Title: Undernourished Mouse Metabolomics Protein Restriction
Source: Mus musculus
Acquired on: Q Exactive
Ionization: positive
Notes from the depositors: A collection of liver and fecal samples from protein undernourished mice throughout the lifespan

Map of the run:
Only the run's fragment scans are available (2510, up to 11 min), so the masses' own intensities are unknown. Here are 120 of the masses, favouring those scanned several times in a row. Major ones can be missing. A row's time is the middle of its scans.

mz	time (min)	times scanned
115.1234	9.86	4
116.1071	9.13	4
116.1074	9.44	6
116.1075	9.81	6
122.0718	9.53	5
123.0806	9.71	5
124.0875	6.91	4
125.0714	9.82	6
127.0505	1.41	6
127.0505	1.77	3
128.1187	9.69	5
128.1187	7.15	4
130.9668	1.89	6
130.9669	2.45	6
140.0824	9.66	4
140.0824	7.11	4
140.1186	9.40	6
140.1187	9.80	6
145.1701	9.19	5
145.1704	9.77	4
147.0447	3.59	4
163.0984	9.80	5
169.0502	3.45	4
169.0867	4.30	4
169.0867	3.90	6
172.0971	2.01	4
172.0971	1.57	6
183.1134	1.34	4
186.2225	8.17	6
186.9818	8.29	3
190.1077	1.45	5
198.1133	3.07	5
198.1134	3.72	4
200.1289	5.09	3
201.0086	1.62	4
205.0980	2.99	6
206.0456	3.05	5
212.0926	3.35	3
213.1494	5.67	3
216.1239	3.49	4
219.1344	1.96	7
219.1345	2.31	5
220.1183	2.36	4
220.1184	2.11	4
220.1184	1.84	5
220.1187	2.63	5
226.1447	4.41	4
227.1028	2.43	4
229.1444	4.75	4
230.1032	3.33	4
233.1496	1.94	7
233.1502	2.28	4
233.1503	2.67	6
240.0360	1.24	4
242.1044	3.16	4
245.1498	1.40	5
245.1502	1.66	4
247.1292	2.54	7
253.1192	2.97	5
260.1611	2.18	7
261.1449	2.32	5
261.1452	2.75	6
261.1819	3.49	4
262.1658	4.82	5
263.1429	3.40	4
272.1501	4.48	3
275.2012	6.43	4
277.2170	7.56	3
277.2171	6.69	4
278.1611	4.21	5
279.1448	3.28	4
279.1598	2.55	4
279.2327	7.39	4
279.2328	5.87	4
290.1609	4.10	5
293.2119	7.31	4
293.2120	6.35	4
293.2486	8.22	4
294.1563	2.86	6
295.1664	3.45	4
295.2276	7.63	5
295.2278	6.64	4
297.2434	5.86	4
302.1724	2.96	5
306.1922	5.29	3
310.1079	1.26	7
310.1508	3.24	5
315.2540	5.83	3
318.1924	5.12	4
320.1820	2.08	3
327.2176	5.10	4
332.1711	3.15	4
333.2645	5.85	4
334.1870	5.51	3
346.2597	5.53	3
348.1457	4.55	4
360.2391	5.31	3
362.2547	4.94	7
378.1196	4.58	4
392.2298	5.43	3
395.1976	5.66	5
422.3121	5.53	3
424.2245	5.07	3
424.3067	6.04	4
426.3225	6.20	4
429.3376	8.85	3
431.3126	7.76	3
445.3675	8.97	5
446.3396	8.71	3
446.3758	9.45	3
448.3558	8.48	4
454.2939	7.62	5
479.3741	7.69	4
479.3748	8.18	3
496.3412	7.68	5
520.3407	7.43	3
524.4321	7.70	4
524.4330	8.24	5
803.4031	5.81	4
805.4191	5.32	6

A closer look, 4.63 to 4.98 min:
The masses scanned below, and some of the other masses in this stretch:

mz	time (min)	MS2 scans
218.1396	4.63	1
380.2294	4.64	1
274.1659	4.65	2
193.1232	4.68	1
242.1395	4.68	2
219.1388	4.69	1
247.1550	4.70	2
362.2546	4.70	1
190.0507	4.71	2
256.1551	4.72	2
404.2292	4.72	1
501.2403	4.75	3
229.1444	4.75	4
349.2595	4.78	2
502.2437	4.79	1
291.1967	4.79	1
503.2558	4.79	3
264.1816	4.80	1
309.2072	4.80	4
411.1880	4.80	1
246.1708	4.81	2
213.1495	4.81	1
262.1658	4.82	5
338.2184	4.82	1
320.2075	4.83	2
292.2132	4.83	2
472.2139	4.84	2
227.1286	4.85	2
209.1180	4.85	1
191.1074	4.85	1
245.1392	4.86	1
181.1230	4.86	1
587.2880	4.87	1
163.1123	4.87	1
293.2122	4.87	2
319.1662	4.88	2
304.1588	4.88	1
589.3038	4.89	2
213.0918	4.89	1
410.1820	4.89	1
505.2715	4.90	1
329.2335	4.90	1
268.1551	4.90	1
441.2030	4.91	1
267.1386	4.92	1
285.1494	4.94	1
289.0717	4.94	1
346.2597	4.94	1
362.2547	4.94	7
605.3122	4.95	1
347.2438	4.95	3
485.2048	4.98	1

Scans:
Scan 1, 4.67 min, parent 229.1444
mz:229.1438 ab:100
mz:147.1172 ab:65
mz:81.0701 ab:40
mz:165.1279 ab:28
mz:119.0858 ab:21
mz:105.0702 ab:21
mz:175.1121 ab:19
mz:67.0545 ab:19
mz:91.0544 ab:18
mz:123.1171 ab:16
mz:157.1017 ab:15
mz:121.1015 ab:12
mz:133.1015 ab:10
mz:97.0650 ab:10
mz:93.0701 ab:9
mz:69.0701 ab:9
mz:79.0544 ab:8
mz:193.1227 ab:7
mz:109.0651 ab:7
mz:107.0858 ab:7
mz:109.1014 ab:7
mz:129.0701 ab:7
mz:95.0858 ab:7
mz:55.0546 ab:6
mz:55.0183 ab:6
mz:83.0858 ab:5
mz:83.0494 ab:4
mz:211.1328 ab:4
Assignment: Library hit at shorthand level: FA 12:2;O2 | C12H20O4 | [M+H]+. The places of the oxygens and of any double bond are not determined. Class: fatty acid.
Peaks: 229.1438 C12H21O4+ (precursor); 193.1227 C12H17O2+ (loss of 2 H2O); 175.1121 C12H15O+ (loss of 3 H2O); 165.1279 C11H17O+ (loss of CH2O2 + H2O); 157.1017 C12H13+; 147.1172 C11H15+; 133.1015 C10H13+; 129.0701 C10H9+; 123.1171 C9H15+ (loss of C3H6O4); 121.1015 C9H13+ (loss of C3H8O4); 119.0858 C9H11+; 109.1014 C8H13+ (loss of C4H8O4); 109.0651 C7H9O+ (loss of C5H12O3); 107.0858 C8H11+ (loss of C4H10O4); 105.0702 C8H9+; 97.0650 C6H9O+ (loss of C6H12O3); 95.0858 C7H11+ (loss of C5H10O4); 93.0701 C7H9+ (loss of C5H12O4); 91.0544 C7H7+; 83.0858 C6H11+ (loss of C6H10O4); 83.0494 C5H7O+ (loss of C7H14O3); 81.0701 C6H9+ (loss of C6H12O4); 79.0544 C6H7+ (loss of C6H14O4); 69.0701 C5H9+ (loss of C7H12O4); 67.0545 C5H7+ (loss of C7H14O4); 55.0546 C4H7+ (loss of C8H14O4); 55.0183 C3H3O+ (loss of C9H18O3)

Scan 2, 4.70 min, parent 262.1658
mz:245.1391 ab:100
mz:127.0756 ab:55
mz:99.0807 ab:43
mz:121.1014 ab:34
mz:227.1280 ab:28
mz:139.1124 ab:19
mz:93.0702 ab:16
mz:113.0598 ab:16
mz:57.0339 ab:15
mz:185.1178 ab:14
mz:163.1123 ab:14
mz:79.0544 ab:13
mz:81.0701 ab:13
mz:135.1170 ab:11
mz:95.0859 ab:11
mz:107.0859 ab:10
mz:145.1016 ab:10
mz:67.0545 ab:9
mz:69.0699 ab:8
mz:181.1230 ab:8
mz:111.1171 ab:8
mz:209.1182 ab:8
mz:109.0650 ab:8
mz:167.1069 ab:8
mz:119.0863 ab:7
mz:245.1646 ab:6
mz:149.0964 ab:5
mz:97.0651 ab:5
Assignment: Ion C12H24NO5+, likely [M+NH4]+ of C12H20O5; structure open. Estimated probability 0.99.
Peaks: 245.1391 C12H21O5+ (loss of NH3); 227.1280 C12H19O4+ (loss of H2O + NH3); 209.1182 C12H17O3+ (loss of 2 H2O + NH3); 185.1178 C10H17O3+ (loss of C2H7NO2); 181.1230 C11H17O2+; 167.1069 C10H15O2+; 163.1123 C11H15O+; 149.0964 C10H13O+; 145.1016 C11H13+; 139.1124 C9H15O+ (loss of C3H9NO4); 135.1170 C10H15+; 127.0756 C7H11O2+ (loss of C5H13NO3); 121.1014 C9H13+; 119.0863 C9H11+; 113.0598 C6H9O2+ (loss of C6H15NO3); 111.1171 C8H15+ (loss of C4H9NO5); 109.0650 C7H9O+; 107.0859 C8H11+; 99.0807 C6H11O+ (loss of C6H13NO4); 97.0651 C6H9O+ (loss of C6H15NO4); 95.0859 C7H11+ (loss of C5H13NO5); 93.0702 C7H9+; 81.0701 C6H9+ (loss of C6H15NO5); 79.0544 C6H7+; 69.0699 C5H9+ (loss of C7H15NO5); 67.0545 C5H7+ (loss of C7H17NO5); 57.0339 C3H5O+

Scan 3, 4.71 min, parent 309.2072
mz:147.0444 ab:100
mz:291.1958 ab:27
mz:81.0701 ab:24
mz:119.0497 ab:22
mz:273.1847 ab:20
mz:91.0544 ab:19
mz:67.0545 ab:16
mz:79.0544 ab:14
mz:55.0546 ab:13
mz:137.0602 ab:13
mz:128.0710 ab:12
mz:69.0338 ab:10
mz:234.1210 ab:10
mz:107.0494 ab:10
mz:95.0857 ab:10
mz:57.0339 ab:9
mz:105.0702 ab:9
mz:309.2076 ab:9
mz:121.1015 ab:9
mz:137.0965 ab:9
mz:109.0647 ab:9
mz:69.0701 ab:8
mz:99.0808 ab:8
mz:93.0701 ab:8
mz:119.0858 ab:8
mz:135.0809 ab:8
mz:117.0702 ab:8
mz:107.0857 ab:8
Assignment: Ion formula C18H29O4+; adduct and structure open. Possibly formed in the source. Estimated probability 0.91.
Peaks: 309.2076 C18H29O4+ (precursor); 291.1958 C18H27O3+ (loss of H2O); 273.1847 C18H25O2+ (loss of 2 H2O); 147.0444 C9H7O2+; 137.0965 C9H13O+ (loss of C9H16O3); 137.0602 C8H9O2+ (loss of C10H20O2); 135.0809 C9H11O+ (loss of C9H18O3); 121.1015 C9H13+ (loss of C9H16O4); 119.0858 C9H11+ (loss of C9H18O4); 119.0497 C8H7O+ (loss of C10H22O3); 117.0702 C9H9+ (loss of C9H20O4); 109.0647 C7H9O+; 107.0857 C8H11+; 107.0494 C7H7O+; 105.0702 C8H9+; 99.0808 C6H11O+; 95.0857 C7H11+; 93.0701 C7H9+; 91.0544 C7H7+; 81.0701 C6H9+; 79.0544 C6H7+; 69.0701 C5H9+; 69.0338 C4H5O+; 67.0545 C5H7+; 57.0339 C3H5O+; 55.0546 C4H7+

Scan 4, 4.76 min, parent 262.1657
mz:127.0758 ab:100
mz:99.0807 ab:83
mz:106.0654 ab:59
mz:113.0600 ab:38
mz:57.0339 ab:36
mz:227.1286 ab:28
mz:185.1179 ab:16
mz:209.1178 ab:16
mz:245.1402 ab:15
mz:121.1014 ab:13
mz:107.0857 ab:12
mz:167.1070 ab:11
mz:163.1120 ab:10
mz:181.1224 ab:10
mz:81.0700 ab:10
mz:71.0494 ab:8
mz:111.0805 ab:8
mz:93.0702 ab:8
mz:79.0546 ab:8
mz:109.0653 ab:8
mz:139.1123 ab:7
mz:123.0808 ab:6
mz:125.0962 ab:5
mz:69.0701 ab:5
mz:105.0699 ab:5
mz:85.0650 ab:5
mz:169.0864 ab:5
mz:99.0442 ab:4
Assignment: Ion formula C12H24NO5+; adduct and structure open. Estimated probability 0.99.
Peaks: 227.1286 C12H19O4+ (loss of H2O + NH3); 209.1178 C12H17O3+ (loss of 2 H2O + NH3); 185.1179 C10H17O3+ (loss of C2H7NO2); 181.1224 C11H17O2+; 169.0864 C9H13O3+; 167.1070 C10H15O2+; 163.1120 C11H15O+; 139.1123 C9H15O+ (loss of C3H9NO4); 127.0758 C7H11O2+ (loss of C5H13NO3); 125.0962 C8H13O+ (loss of C4H11NO4); 123.0808 C8H11O+; 121.1014 C9H13+; 113.0600 C6H9O2+ (loss of C6H15NO3); 111.0805 C7H11O+ (loss of C5H13NO4); 109.0653 C7H9O+; 107.0857 C8H11+; 105.0699 C8H9+; 99.0807 C6H11O+ (loss of C6H13NO4); 99.0442 C5H7O2+ (loss of C7H17NO3); 93.0702 C7H9+; 85.0650 C5H9O+ (loss of C7H15NO4); 81.0700 C6H9+ (loss of C6H15NO5); 79.0546 C6H7+; 71.0494 C4H7O+ (loss of C8H17NO4); 69.0701 C5H9+ (loss of C7H15NO5); 57.0339 C3H5O+

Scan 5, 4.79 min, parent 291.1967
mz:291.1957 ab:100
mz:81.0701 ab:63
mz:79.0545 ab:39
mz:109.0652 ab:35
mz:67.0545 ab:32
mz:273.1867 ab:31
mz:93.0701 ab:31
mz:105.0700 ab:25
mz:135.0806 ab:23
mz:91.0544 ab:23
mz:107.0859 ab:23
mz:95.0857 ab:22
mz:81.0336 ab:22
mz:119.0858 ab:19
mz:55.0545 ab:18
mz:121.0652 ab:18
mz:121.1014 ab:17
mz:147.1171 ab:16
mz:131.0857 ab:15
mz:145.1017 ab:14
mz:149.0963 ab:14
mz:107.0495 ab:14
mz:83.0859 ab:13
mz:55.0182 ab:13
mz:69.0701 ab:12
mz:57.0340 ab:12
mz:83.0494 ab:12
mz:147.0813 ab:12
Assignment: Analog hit: FA 18:3;O2 | [M+H-H2O]+ | delta -2.0157 | -H2. Ion formula C18H27O3+. The formula is firmer than the structure.
Peaks: 291.1957 C18H27O3+ (precursor); 273.1867 C18H25O2+ (loss of H2O); 149.0963 C10H13O+ (loss of C8H14O2); 147.1171 C11H15+ (loss of C7H12O3); 147.0813 C10H11O+ (loss of C8H16O2); 145.1017 C11H13+ (loss of C7H14O3); 135.0806 C9H11O+ (loss of C9H16O2); 131.0857 C10H11+ (loss of C8H16O3); 121.1014 C9H13+ (loss of C9H14O3); 121.0652 C8H9O+ (loss of C10H18O2); 119.0858 C9H11+ (loss of C9H16O3); 109.0652 C7H9O+ (loss of C11H18O2); 107.0859 C8H11+ (loss of C10H16O3); 107.0495 C7H7O+ (loss of C11H20O2); 105.0700 C8H9+ (loss of C10H18O3); 95.0857 C7H11+ (loss of C11H16O3); 93.0701 C7H9+ (loss of C11H18O3); 91.0544 C7H7+; 83.0859 C6H11+; 83.0494 C5H7O+; 81.0701 C6H9+; 81.0336 C5H5O+; 79.0545 C6H7+; 69.0701 C5H9+; 67.0545 C5H7+; 57.0340 C3H5O+; 55.0545 C4H7+; 55.0182 C3H3O+

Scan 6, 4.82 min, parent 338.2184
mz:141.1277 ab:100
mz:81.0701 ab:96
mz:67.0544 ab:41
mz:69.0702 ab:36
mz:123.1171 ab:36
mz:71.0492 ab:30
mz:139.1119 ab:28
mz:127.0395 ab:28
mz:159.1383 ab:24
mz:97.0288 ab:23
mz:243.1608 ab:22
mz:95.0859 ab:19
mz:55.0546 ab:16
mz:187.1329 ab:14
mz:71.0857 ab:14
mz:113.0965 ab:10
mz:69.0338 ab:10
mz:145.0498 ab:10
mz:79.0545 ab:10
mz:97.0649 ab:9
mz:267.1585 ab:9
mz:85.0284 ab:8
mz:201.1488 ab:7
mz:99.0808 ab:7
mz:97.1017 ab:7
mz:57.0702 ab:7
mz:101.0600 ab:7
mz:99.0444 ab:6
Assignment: Ion C15H32NO7+, likely [M+NH4]+ of C15H28O7; structure open. Estimated probability 0.93.
Peaks: 267.1585 C15H23O4+; 201.1488 C11H21O3+ (loss of C4H11NO4); 187.1329 C10H19O3+ (loss of C5H13NO4); 159.1383 C9H19O2+ (loss of C6H13NO5); 145.0498 C6H9O4+; 141.1277 C9H17O+ (loss of C6H15NO6); 139.1119 C9H15O+; 127.0395 C6H7O3+; 123.1171 C9H15+; 113.0965 C7H13O+; 101.0600 C5H9O2+; 99.0808 C6H11O+; 99.0444 C5H7O2+; 97.1017 C7H13+; 97.0649 C6H9O+; 97.0288 C5H5O2+; 95.0859 C7H11+; 85.0284 C4H5O2+; 81.0701 C6H9+; 79.0545 C6H7+; 71.0857 C5H11+; 71.0492 C4H7O+; 69.0702 C5H9+; 69.0338 C4H5O+; 67.0544 C5H7+; 57.0702 C4H9+; 55.0546 C4H7+

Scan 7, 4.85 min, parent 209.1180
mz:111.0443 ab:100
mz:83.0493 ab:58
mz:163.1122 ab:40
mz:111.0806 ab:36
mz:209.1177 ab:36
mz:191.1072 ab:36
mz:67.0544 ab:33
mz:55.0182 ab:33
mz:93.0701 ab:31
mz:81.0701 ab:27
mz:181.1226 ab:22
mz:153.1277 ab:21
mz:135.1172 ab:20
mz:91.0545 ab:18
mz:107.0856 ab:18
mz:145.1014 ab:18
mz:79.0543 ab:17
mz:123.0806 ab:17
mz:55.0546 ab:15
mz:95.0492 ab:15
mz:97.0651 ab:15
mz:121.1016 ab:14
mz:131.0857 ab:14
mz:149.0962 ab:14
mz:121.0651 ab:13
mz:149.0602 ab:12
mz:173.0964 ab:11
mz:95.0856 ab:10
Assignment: Appears at about the same time as scan 2, and the two masses fit one molecule, C12H20O5, as [M+NH4]+ there and [M+H-2H2O]+ here. That would make the ion C12H17O3+.
Peaks: 209.1177 C12H17O3+ (precursor); 191.1072 C12H15O2+ (loss of H2O); 181.1226 C11H17O2+ (loss of CO); 173.0964 C12H13O+ (loss of 2 H2O); 163.1122 C11H15O+ (loss of CH2O2); 153.1277 C10H17O+ (loss of C2O2); 149.0962 C10H13O+ (loss of C2H4O2); 149.0602 C9H9O2+ (loss of C3H8O); 145.1014 C11H13+ (loss of CH2O2 + H2O); 135.1172 C10H15+ (loss of C2H2O3); 131.0857 C10H11+ (loss of C2H6O3); 123.0806 C8H11O+ (loss of C4H6O2); 121.1016 C9H13+ (loss of C3H4O3); 121.0651 C8H9O+ (loss of C4H8O2); 111.0806 C7H11O+ (loss of C5H6O2); 111.0443 C6H7O2+ (loss of C6H10O); 107.0856 C8H11+ (loss of C4H6O3); 97.0651 C6H9O+ (loss of C6H8O2); 95.0856 C7H11+ (loss of C5H6O3); 95.0492 C6H7O+ (loss of C6H10O2); 93.0701 C7H9+ (loss of C5H8O3); 91.0545 C7H7+ (loss of C5H10O3); 83.0493 C5H7O+ (loss of C7H10O2); 81.0701 C6H9+ (loss of C6H8O3); 79.0543 C6H7+ (loss of C6H10O3); 67.0544 C5H7+ (loss of C7H10O3); 55.0546 C4H7+ (loss of C8H10O3); 55.0182 C3H3O+ (loss of C9H14O2)

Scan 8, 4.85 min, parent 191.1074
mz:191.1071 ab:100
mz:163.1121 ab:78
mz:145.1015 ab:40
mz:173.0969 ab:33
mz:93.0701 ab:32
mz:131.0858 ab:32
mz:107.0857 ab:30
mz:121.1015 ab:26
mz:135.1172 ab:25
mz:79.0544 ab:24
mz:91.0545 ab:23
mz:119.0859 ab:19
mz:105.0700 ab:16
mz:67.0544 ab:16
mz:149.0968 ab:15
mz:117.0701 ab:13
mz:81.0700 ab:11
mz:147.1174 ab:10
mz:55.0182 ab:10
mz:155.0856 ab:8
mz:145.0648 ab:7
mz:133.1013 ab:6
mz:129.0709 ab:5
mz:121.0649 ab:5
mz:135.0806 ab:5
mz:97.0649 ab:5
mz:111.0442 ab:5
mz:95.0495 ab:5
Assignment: Ion formula C12H15O2+; adduct and structure open. Estimated probability 1.00.
Peaks: 191.1071 C12H15O2+ (precursor); 173.0969 C12H13O+ (loss of H2O); 163.1121 C11H15O+ (loss of CO); 155.0856 C12H11+ (loss of 2 H2O); 149.0968 C10H13O+ (loss of C2H2O); 147.1174 C11H15+ (loss of CO2); 145.1015 C11H13+ (loss of CH2O2); 145.0648 C10H9O+ (loss of C2H6O); 135.1172 C10H15+ (loss of C2O2); 135.0806 C9H11O+ (loss of C3H4O); 133.1013 C10H13+ (loss of C2H2O2); 131.0858 C10H11+ (loss of C2H4O2); 129.0709 C10H9+ (loss of C2H6O2); 121.1015 C9H13+ (loss of C3H2O2); 121.0649 C8H9O+ (loss of C4H6O); 119.0859 C9H11+ (loss of C3H4O2); 117.0701 C9H9+ (loss of C3H6O2); 111.0442 C6H7O2+ (loss of C6H8); 107.0857 C8H11+ (loss of C4H4O2); 105.0700 C8H9+ (loss of C4H6O2); 97.0649 C6H9O+ (loss of C6H6O); 95.0495 C6H7O+ (loss of C6H8O); 93.0701 C7H9+ (loss of C5H6O2); 91.0545 C7H7+ (loss of C5H8O2); 81.0700 C6H9+ (loss of C6H6O2); 79.0544 C6H7+ (loss of C6H8O2); 67.0544 C5H7+ (loss of C7H8O2); 55.0182 C3H3O+ (loss of C9H12O)

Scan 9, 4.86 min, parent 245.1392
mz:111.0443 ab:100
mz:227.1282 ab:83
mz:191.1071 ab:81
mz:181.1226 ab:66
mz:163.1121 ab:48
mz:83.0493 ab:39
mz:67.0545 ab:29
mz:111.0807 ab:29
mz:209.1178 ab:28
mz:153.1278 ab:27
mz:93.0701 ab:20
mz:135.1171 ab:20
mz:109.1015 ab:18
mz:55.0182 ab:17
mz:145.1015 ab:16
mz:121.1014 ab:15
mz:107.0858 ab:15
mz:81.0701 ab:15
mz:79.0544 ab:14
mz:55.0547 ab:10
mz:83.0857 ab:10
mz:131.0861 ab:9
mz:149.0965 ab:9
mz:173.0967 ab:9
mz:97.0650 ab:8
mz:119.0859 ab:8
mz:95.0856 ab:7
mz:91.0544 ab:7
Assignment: Appears at about the same time as scan 2, and the two masses fit one molecule, C12H20O5, as [M+NH4]+ there and [M+H]+ here. The ion is then C12H21O5+.
Ranked candidates for C12H20O5 [M+H]+: 4-Oxododecanedioic acid, O=C(O)CCCCCCCC(=O)CCC(=O)O (0.18); none of these (0.82)
Peaks: 227.1282 C12H19O4+ (loss of H2O); 209.1178 C12H17O3+ (loss of 2 H2O); 191.1071 C12H15O2+ (loss of 3 H2O); 181.1226 C11H17O2+ (loss of CH2O2 + H2O); 173.0967 C12H13O+; 163.1121 C11H15O+; 153.1278 C10H17O+ (loss of C2H4O4); 149.0965 C10H13O+; 145.1015 C11H13+; 135.1171 C10H15+ (loss of C2H6O5); 131.0861 C10H11+; 121.1014 C9H13+ (loss of C3H8O5); 119.0859 C9H11+; 111.0807 C7H11O+ (loss of C5H10O4); 111.0443 C6H7O2+ (loss of C6H14O3); 109.1015 C8H13+ (loss of C4H8O5); 107.0858 C8H11+ (loss of C4H10O5); 97.0650 C6H9O+ (loss of C6H12O4); 95.0856 C7H11+ (loss of C5H10O5); 93.0701 C7H9+ (loss of C5H12O5); 91.0544 C7H7+; 83.0857 C6H11+ (loss of C6H10O5); 83.0493 C5H7O+ (loss of C7H14O4); 81.0701 C6H9+ (loss of C6H12O5); 79.0544 C6H7+ (loss of C6H14O5); 67.0545 C5H7+ (loss of C7H14O5); 55.0547 C4H7+ (loss of C8H14O5); 55.0182 C3H3O+ (loss of C9H18O4)

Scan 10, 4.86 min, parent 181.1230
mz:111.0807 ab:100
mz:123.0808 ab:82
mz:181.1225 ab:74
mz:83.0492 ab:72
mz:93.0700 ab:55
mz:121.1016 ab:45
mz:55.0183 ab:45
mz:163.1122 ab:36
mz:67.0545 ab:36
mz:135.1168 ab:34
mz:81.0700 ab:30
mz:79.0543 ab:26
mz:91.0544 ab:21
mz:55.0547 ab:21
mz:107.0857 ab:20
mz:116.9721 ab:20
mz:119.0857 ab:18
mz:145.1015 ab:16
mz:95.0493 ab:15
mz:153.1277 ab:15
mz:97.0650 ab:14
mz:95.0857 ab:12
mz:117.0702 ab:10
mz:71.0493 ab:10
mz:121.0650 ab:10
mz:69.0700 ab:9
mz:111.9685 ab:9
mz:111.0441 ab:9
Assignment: Ion formula C11H17O2+; adduct and structure open. Estimated probability 1.00.
Peaks: 181.1225 C11H17O2+ (precursor); 163.1122 C11H15O+ (loss of H2O); 153.1277 C10H17O+ (loss of CO); 145.1015 C11H13+ (loss of 2 H2O); 135.1168 C10H15+ (loss of CH2O2); 123.0808 C8H11O+ (loss of C3H6O); 121.1016 C9H13+ (loss of C2H4O2); 121.0650 C8H9O+ (loss of C3H8O); 119.0857 C9H11+ (loss of C2H6O2); 117.0702 C9H9+; 111.0807 C7H11O+ (loss of C4H6O); 111.0441 C6H7O2+ (loss of C5H10); 107.0857 C8H11+ (loss of C3H6O2); 97.0650 C6H9O+ (loss of C5H8O); 95.0857 C7H11+ (loss of C4H6O2); 95.0493 C6H7O+ (loss of C5H10O); 93.0700 C7H9+ (loss of C4H8O2); 91.0544 C7H7+ (loss of C4H10O2); 83.0492 C5H7O+ (loss of C6H10O); 81.0700 C6H9+ (loss of C5H8O2); 79.0543 C6H7+ (loss of C5H10O2); 71.0493 C4H7O+ (loss of C7H10O); 69.0700 C5H9+ (loss of C6H8O2); 67.0545 C5H7+ (loss of C6H10O2); 55.0547 C4H7+ (loss of C7H10O2); 55.0183 C3H3O+ (loss of C8H14O)

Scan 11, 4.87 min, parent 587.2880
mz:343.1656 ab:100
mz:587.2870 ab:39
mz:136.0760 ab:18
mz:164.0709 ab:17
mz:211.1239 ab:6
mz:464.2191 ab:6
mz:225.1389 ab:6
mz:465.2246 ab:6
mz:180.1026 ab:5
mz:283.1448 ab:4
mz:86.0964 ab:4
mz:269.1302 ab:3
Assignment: Ion C33H39N4O6+, likely [M+H]+ of C33H38N4O6; structure open. Estimated probability 0.94. Class: Tetrapyrroles and derivatives.
Ranked candidates for C33H38N4O6 [M+H]+: C=CC1=C(C)C(Cc2[nH]c(C=C3N=C(CC4NC(=O)C(C)=C4C=C)C(C)=C3CCC(=O)O)c(CCC(=O)O)c2C)NC1=O (in silico) (0.13); none of these (0.87)
Peaks: 587.2870 C33H39N4O6+ (precursor); 464.2191 C26H30N3O5+ (loss of C7H9NO); 343.1656 C19H23N2O4+; 283.1448 C17H19N2O2+; 225.1389 C15H17N2+; 211.1239 C14H15N2+; 180.1026 C10H14NO2+; 164.0709 C9H10NO2+; 136.0760 C8H10NO+

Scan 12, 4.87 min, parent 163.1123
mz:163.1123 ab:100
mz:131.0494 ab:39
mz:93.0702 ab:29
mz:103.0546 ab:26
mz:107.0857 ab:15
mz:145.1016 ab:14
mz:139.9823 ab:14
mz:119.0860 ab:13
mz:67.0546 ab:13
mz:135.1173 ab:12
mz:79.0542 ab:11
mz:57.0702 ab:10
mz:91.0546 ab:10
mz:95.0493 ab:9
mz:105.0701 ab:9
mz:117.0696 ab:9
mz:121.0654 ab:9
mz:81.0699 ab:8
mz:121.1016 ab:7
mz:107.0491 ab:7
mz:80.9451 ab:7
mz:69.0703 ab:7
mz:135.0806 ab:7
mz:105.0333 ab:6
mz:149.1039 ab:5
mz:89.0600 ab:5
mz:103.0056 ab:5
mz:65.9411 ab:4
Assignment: Ion formula C11H15O+; adduct and structure open. Estimated probability 1.00.
Ranked candidates for C11H16O2 [M+H-H2O]+: Dihydroactinidiolide, CC1(C)CCCC2(C)OC(=O)C=C12 (0.04); 3-hydroxy-3,7-dimethyl-2,3a,4,7a-tetrahydro-1H-inden-5-one, CC1=CC(=O)CC2C1CCC2(C)O (0.04); CCC(O)C=CC=CC=CC(C)=O (in silico) (0.03); none of these (0.89)
Peaks: 163.1123 C11H15O+ (precursor); 145.1016 C11H13+ (loss of H2O); 135.1173 C10H15+ (loss of CO); 135.0806 C9H11O+ (loss of C2H4); 121.1016 C9H13+ (loss of C2H2O); 121.0654 C8H9O+ (loss of C3H6); 119.0860 C9H11+ (loss of C2H4O); 117.0696 C9H9+ (loss of C2H6O); 107.0857 C8H11+ (loss of C3H4O); 107.0491 C7H7O+ (loss of C4H8); 105.0701 C8H9+ (loss of C3H6O); 105.0333 C7H5O+ (loss of C4H10); 103.0546 C8H7+ (loss of C3H8O); 95.0493 C6H7O+ (loss of C5H8); 93.0702 C7H9+ (loss of C4H6O); 91.0546 C7H7+ (loss of C4H8O); 81.0699 C6H9+ (loss of C5H6O); 79.0542 C6H7+ (loss of C5H8O); 69.0703 C5H9+ (loss of C6H6O); 67.0546 C5H7+ (loss of C6H8O); 57.0702 C4H9+ (loss of C7H6O)

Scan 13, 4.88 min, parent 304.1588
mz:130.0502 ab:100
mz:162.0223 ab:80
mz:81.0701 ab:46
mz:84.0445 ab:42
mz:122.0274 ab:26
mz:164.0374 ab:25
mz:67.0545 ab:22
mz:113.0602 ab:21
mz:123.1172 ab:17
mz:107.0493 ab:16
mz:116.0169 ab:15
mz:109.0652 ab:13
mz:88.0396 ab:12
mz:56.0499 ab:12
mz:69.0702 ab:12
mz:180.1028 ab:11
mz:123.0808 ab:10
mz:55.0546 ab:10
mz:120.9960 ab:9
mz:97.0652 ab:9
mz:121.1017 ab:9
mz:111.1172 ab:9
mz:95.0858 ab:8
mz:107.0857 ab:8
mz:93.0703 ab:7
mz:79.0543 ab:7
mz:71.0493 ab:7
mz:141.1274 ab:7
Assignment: Ion formula probably C14H26NO4S+. Estimated probability 0.53.
Ranked candidates for C14H25NO4S [M+H]+: CCCCCC(O)C=CCSCC(NC(C)=O)C(=O)O (in silico) (0.13); none of these (0.87)
Peaks: 180.1028 C10H14NO2+; 164.0374 C5H10NO3S+ (loss of C9H16O); 162.0223 C5H8NO3S+ (loss of C9H18O); 141.1274 C9H17O+ (loss of C5H9NO3S); 130.0502 C5H8NO3+ (loss of C9H18OS); 123.1172 C9H15+ (loss of C5H11NO4S); 123.0808 C8H11O+ (loss of C6H15NO3S); 122.0274 C3H8NO2S+ (loss of C11H18O2); 121.1017 C9H13+ (loss of C5H13NO4S); 120.9960 C3H5O3S+ (loss of C11H21NO); 116.0169 C4H6NOS+ (loss of C10H20O3); 113.0602 C6H9O2+ (loss of C8H17NO2S); 111.1172 C8H15+ (loss of C6H11NO4S); 109.0652 C7H9O+ (loss of C7H17NO3S); 107.0857 C8H11+ (loss of C6H15NO4S); 107.0493 C7H7O+; 97.0652 C6H9O+; 95.0858 C7H11+; 93.0703 C7H9+; 88.0396 C3H6NO2+; 84.0445 C4H6NO+; 81.0701 C6H9+; 79.0543 C6H7+; 71.0493 C4H7O+; 69.0702 C5H9+; 67.0545 C5H7+; 56.0499 C3H6N+; 55.0546 C4H7+

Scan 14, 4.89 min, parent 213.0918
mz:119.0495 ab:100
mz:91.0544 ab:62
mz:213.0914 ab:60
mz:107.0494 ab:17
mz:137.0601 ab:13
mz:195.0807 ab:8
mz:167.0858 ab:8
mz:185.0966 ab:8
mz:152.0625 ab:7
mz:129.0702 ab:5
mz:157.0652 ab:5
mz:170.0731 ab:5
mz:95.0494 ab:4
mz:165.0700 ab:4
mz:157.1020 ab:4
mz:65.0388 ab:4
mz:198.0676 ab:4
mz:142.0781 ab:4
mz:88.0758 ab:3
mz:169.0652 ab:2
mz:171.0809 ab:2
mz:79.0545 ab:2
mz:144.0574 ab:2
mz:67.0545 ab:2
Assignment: Ion formula C14H13O2+; adduct and structure open. Estimated probability 1.00.
Peaks: 213.0914 C14H13O2+ (precursor); 195.0807 C14H11O+ (loss of H2O); 185.0966 C13H13O+ (loss of CO); 167.0858 C13H11+ (loss of CH2O2); 165.0700 C13H9+ (loss of CH4O2); 157.0652 C11H9O+ (loss of C3H4O); 137.0601 C8H9O2+ (loss of C6H4); 129.0702 C10H9+ (loss of C4H4O2); 119.0495 C8H7O+ (loss of C6H6O); 107.0494 C7H7O+ (loss of C7H6O); 95.0494 C6H7O+ (loss of C8H6O); 91.0544 C7H7+ (loss of C7H6O2)

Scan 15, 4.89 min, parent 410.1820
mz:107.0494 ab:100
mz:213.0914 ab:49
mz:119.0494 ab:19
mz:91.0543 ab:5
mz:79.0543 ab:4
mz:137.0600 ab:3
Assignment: Ion C20H28NO8+, likely [M+NH4]+ of C20H24O8; structure open. Estimated probability 0.99.
Peaks: 213.0914 C14H13O2+ (loss of C6H15NO6); 119.0494 C8H7O+; 107.0494 C7H7O+; 91.0543 C7H7+

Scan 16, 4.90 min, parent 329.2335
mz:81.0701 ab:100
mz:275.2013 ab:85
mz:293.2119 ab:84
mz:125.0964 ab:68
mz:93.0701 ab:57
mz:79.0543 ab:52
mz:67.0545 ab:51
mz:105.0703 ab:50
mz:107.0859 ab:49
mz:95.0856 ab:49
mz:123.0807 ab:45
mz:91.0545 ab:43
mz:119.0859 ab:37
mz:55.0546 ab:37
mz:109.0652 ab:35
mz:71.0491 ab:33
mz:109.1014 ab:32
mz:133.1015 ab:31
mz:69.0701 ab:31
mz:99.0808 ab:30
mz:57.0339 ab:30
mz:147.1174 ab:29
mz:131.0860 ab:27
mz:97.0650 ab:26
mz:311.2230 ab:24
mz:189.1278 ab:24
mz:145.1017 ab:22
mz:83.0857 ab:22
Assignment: Ion formula C18H33O5+; adduct and structure open. Estimated probability 1.00.
Peaks: 311.2230 C18H31O4+ (loss of H2O); 293.2119 C18H29O3+ (loss of 2 H2O); 275.2013 C18H27O2+ (loss of 3 H2O); 147.1174 C11H15+; 145.1017 C11H13+; 133.1015 C10H13+; 131.0860 C10H11+; 125.0964 C8H13O+; 123.0807 C8H11O+; 119.0859 C9H11+; 109.1014 C8H13+; 109.0652 C7H9O+; 107.0859 C8H11+; 105.0703 C8H9+; 99.0808 C6H11O+; 97.0650 C6H9O+; 95.0856 C7H11+; 93.0701 C7H9+; 91.0545 C7H7+; 83.0857 C6H11+; 81.0701 C6H9+; 79.0543 C6H7+; 71.0491 C4H7O+; 69.0701 C5H9+; 67.0545 C5H7+; 57.0339 C3H5O+; 55.0546 C4H7+

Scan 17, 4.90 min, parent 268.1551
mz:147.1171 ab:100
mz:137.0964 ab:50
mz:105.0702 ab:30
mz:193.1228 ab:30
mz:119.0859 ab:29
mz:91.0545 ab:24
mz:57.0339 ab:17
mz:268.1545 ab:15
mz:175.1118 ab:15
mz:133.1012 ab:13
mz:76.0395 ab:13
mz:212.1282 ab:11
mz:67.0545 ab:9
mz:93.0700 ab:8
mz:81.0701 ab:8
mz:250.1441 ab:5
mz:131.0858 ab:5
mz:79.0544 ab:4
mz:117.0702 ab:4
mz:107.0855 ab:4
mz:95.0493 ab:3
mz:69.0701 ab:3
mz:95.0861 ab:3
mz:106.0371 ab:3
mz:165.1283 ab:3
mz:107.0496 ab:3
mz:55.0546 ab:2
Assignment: Ion formula C14H22NO4+; adduct and structure open. Estimated probability 0.99. Class: Carboxylic acids and derivatives.
Peaks: 268.1545 C14H22NO4+ (precursor); 250.1441 C14H20NO3+ (loss of H2O); 212.1282 C11H18NO3+ (loss of C3H4O); 193.1228 C12H17O2+ (loss of C2H5NO2); 175.1118 C12H15O+ (loss of C2H7NO3); 147.1171 C11H15+ (loss of C3H7NO4); 137.0964 C9H13O+ (loss of C5H9NO3); 133.1012 C10H13+ (loss of C4H9NO4); 131.0858 C10H11+ (loss of C4H11NO4); 119.0859 C9H11+ (loss of C5H11NO4); 105.0702 C8H9+ (loss of C6H13NO4); 93.0700 C7H9+ (loss of C7H13NO4); 91.0545 C7H7+ (loss of C7H15NO4); 81.0701 C6H9+ (loss of C8H13NO4); 79.0544 C6H7+ (loss of C8H15NO4); 76.0395 C2H6NO2+ (loss of C12H16O2); 67.0545 C5H7+; 57.0339 C3H5O+

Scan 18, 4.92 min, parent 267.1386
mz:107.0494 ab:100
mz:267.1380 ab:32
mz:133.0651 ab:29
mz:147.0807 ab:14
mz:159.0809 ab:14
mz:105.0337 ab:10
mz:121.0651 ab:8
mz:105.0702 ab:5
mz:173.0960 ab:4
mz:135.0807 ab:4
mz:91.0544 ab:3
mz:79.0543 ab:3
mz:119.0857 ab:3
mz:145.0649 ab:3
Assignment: Ion C18H19O2+, likely [M+H]+ of C18H18O2; structure open. Estimated probability 0.77.
Ranked candidates for C18H18O2 [M+H]+: 4b,5,6,10b,11,12-hexahydrochrysene-2,8-diol, Oc1ccc2c(c1)CCC1c3ccc(O)cc3CCC21 (0.08); Oc1ccc2c(c1)CCC1(C2)Cc2ccc(O)cc2C1 (0.05); Oc1ccc2c(c1)CC1(CC2)Cc2ccc(O)cc2C1 (0.04); none of these (0.83)
Peaks: 267.1380 C18H19O2+ (precursor); 173.0960 C12H13O+ (loss of C6H6O); 159.0809 C11H11O+ (loss of C7H8O); 147.0807 C10H11O+ (loss of C8H8O); 133.0651 C9H9O+ (loss of C9H10O); 121.0651 C8H9O+ (loss of C10H10O); 107.0494 C7H7O+ (loss of C11H12O); 105.0702 C8H9+ (loss of C10H10O2); 105.0337 C7H5O+ (loss of C11H14O)

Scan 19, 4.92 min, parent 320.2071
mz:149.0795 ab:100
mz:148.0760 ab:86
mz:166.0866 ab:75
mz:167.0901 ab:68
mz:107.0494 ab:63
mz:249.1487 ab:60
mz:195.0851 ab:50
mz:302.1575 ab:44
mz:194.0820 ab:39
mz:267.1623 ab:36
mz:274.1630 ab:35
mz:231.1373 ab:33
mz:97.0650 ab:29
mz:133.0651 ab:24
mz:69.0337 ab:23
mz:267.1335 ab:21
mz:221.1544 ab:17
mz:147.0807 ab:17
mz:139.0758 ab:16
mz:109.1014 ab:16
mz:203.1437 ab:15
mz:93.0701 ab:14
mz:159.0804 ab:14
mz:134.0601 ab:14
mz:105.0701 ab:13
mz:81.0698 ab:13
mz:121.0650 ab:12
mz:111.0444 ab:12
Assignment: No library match. Formula: undetermined. By mass alone: 111.0444 C6H7O2+, 109.1014 C8H13+, 107.0494 C7H7O+, 105.0701 C8H9+, 97.0650 C6H9O+, 93.0701 C7H9+, 81.0698 C6H9+, 69.0337 C4H5O+.

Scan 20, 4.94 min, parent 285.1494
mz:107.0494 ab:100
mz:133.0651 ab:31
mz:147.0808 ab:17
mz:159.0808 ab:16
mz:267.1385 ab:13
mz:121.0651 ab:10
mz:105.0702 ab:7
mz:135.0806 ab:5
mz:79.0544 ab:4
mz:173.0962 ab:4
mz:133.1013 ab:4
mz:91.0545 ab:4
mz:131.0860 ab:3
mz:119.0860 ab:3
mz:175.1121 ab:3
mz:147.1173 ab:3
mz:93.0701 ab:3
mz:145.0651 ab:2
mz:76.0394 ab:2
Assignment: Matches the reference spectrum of Enterodiol. Formula C18H22O4, ion [M+H-H2O]+, structure OCC(Cc1cccc(O)c1)C(CO)Cc1cccc(O)c1. (Lignans, neolignans and related compounds / Dibenzylbutane lignans).
Peaks: 267.1385 C18H19O2+ (loss of H2O); 173.0962 C12H13O+ (loss of C6H8O2); 159.0808 C11H11O+ (loss of C7H10O2); 147.0808 C10H11O+ (loss of C8H10O2); 145.0651 C10H9O+ (loss of C8H12O2); 135.0806 C9H11O+ (loss of C9H10O2); 133.0651 C9H9O+ (loss of C9H12O2); 131.0860 C10H11+ (loss of C8H10O3); 121.0651 C8H9O+ (loss of C10H12O2); 119.0860 C9H11+ (loss of C9H10O3); 107.0494 C7H7O+ from *Cc1cccc(O)c1; 105.0702 C8H9+ (loss of C10H12O3); 91.0545 C7H7+ benzyl/tropylium; 79.0544 C6H7+

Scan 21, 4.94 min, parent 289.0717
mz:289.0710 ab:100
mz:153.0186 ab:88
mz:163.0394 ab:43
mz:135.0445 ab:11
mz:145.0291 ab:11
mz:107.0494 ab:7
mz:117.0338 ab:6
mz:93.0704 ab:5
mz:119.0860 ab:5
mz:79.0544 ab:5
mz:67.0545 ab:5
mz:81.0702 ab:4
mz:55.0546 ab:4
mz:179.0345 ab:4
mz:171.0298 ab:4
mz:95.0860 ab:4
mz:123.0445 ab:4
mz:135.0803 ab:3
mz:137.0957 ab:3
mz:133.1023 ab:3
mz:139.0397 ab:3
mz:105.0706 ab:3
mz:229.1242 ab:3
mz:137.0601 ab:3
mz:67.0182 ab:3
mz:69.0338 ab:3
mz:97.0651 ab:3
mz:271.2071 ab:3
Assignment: Formula C15H12O6, ion [M+H]+. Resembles Eriodictyol (c1cc(O)c(O)cc1C1CC(=O)c2c(O)cc(O)cc2O1) but not peak for peak; possibly an isomer. Could also be O=C1c2cc(O)cc(O)c2OCC1c1ccc(O)c(O)c1. (Phenylpropanoids and polyketides / Flavonoids).
Peaks: 289.0710 C15H13O6+ (precursor); 179.0345 C9H7O4+ (loss of C6H6O2); 163.0394 C9H7O3+ (loss of C6H6O3); 153.0186 C7H5O4+ (loss of C8H8O2); 145.0291 C9H5O2+ (loss of C6H8O4); 139.0397 C7H7O3+ (loss of C8H6O3); 135.0445 C8H7O2+ (loss of C7H6O4); 123.0445 C7H7O2+ (loss of C8H6O4); 117.0338 C8H5O+ (loss of C7H8O5); 107.0494 C7H7O+ (loss of C8H6O5); 69.0338 C4H5O+; 67.0182 C4H3O+

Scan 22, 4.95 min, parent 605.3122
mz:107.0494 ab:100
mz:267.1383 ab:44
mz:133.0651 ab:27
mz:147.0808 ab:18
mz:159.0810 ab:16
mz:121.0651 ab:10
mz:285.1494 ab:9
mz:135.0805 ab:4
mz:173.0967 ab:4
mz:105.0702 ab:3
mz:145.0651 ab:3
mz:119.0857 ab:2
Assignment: Elutes with scan 20, and the two masses fit one molecule, C18H22O4, as [M+H-H2O]+ there and [2M+H]+ here. That would make the ion C36H45O8+.
Peaks: 285.1494 C18H21O3+; 267.1383 C18H19O2+; 173.0967 C12H13O+; 159.0810 C11H11O+; 147.0808 C10H11O+; 135.0805 C9H11O+; 133.0651 C9H9O+; 121.0651 C8H9O+; 107.0494 C7H7O+

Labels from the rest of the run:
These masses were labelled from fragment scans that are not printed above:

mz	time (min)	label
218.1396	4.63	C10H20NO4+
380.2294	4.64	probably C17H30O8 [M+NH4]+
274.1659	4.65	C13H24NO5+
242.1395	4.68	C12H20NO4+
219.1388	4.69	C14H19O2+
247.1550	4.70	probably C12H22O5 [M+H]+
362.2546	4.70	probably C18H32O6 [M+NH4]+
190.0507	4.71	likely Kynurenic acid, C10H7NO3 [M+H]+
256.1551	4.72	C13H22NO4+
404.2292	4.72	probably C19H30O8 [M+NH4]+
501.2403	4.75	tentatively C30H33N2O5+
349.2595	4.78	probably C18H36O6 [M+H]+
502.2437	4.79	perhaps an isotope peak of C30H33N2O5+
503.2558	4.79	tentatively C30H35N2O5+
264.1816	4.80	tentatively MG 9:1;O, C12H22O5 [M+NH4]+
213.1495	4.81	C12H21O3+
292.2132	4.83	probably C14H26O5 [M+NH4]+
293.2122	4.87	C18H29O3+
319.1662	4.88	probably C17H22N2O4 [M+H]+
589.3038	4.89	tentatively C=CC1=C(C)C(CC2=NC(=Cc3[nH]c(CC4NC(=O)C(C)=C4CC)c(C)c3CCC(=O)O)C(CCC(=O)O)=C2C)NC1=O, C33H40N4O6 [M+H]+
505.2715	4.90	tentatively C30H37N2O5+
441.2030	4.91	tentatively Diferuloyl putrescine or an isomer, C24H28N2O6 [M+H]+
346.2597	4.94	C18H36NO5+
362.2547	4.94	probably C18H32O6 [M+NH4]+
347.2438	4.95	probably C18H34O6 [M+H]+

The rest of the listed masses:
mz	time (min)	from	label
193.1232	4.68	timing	probably [M+H-2H2O]+ of the molecule that gives 229.1444 (putatively FA 12:2;O2)
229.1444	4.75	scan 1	putatively FA 12:2;O2, C12H20O4 [M+H]+
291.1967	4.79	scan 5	C18H27O3+
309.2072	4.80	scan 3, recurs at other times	C18H29O4+ (perhaps background, or a peak's tail)
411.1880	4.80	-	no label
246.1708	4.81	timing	probably [M+NH4]+ of the molecule that gives 229.1444 (putatively FA 12:2;O2)
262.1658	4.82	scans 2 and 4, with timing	probably [M+NH4]+ of the molecule that gives 245.1392 (C12H20O5)
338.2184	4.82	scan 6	probably C15H28O7 [M+NH4]+
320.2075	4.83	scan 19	no label
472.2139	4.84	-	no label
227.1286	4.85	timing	probably [M+H-H2O]+ of the molecule that gives 245.1392 (C12H20O5)
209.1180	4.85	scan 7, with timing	probably [M+H-2H2O]+ of the molecule that gives 245.1392 (C12H20O5)
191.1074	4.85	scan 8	C12H15O2+
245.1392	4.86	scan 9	probably C12H20O5 [M+H]+
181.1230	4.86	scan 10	C11H17O2+
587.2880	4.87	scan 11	probably C33H38N4O6 [M+H]+
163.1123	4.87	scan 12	C11H15O+
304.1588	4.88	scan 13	tentatively C14H26NO4S+
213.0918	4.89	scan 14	C14H13O2+
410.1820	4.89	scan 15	probably C20H24O8 [M+NH4]+
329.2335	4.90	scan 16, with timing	probably [M+H-H2O]+ of the molecule that gives 347.2438 (C18H34O6)
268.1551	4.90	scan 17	C14H22NO4+
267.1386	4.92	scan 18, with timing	probably [M+H-2H2O]+ of the molecule that gives 285.1494 (putatively Enterodiol)
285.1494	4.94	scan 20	putatively Enterodiol, C18H22O4 [M+H-H2O]+
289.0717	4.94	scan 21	tentatively Eriodictyol or an isomer, C15H12O6 [M+H]+
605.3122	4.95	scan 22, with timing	probably [2M+H]+ of the molecule that gives 285.1494 (putatively Enterodiol)
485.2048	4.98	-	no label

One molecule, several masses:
- At 4.75 min, 3 masses probably come from one molecule, putatively FA 12:2;O2 (C12H20O4): 229.1444 [M+H]+, 246.1708 [M+NH4]+ and 193.1232 [M+H-2H2O]+.
- At 4.86 min, 4 masses probably come from one molecule, C12H20O5: 245.1392 [M+H]+, 262.1658 [M+NH4]+, 227.1286 [M+H-H2O]+ and 209.1180 [M+H-2H2O]+.
- At 4.94 min, 3 masses probably come from one molecule, putatively Enterodiol (C18H22O4): 285.1494 [M+H-H2O]+, 267.1386 [M+H-2H2O]+ and 605.3122 [2M+H]+.
- At 4.95 min, 2 masses probably come from one molecule, C18H34O6: 347.2438 [M+H]+ and 329.2335 [M+H-H2O]+.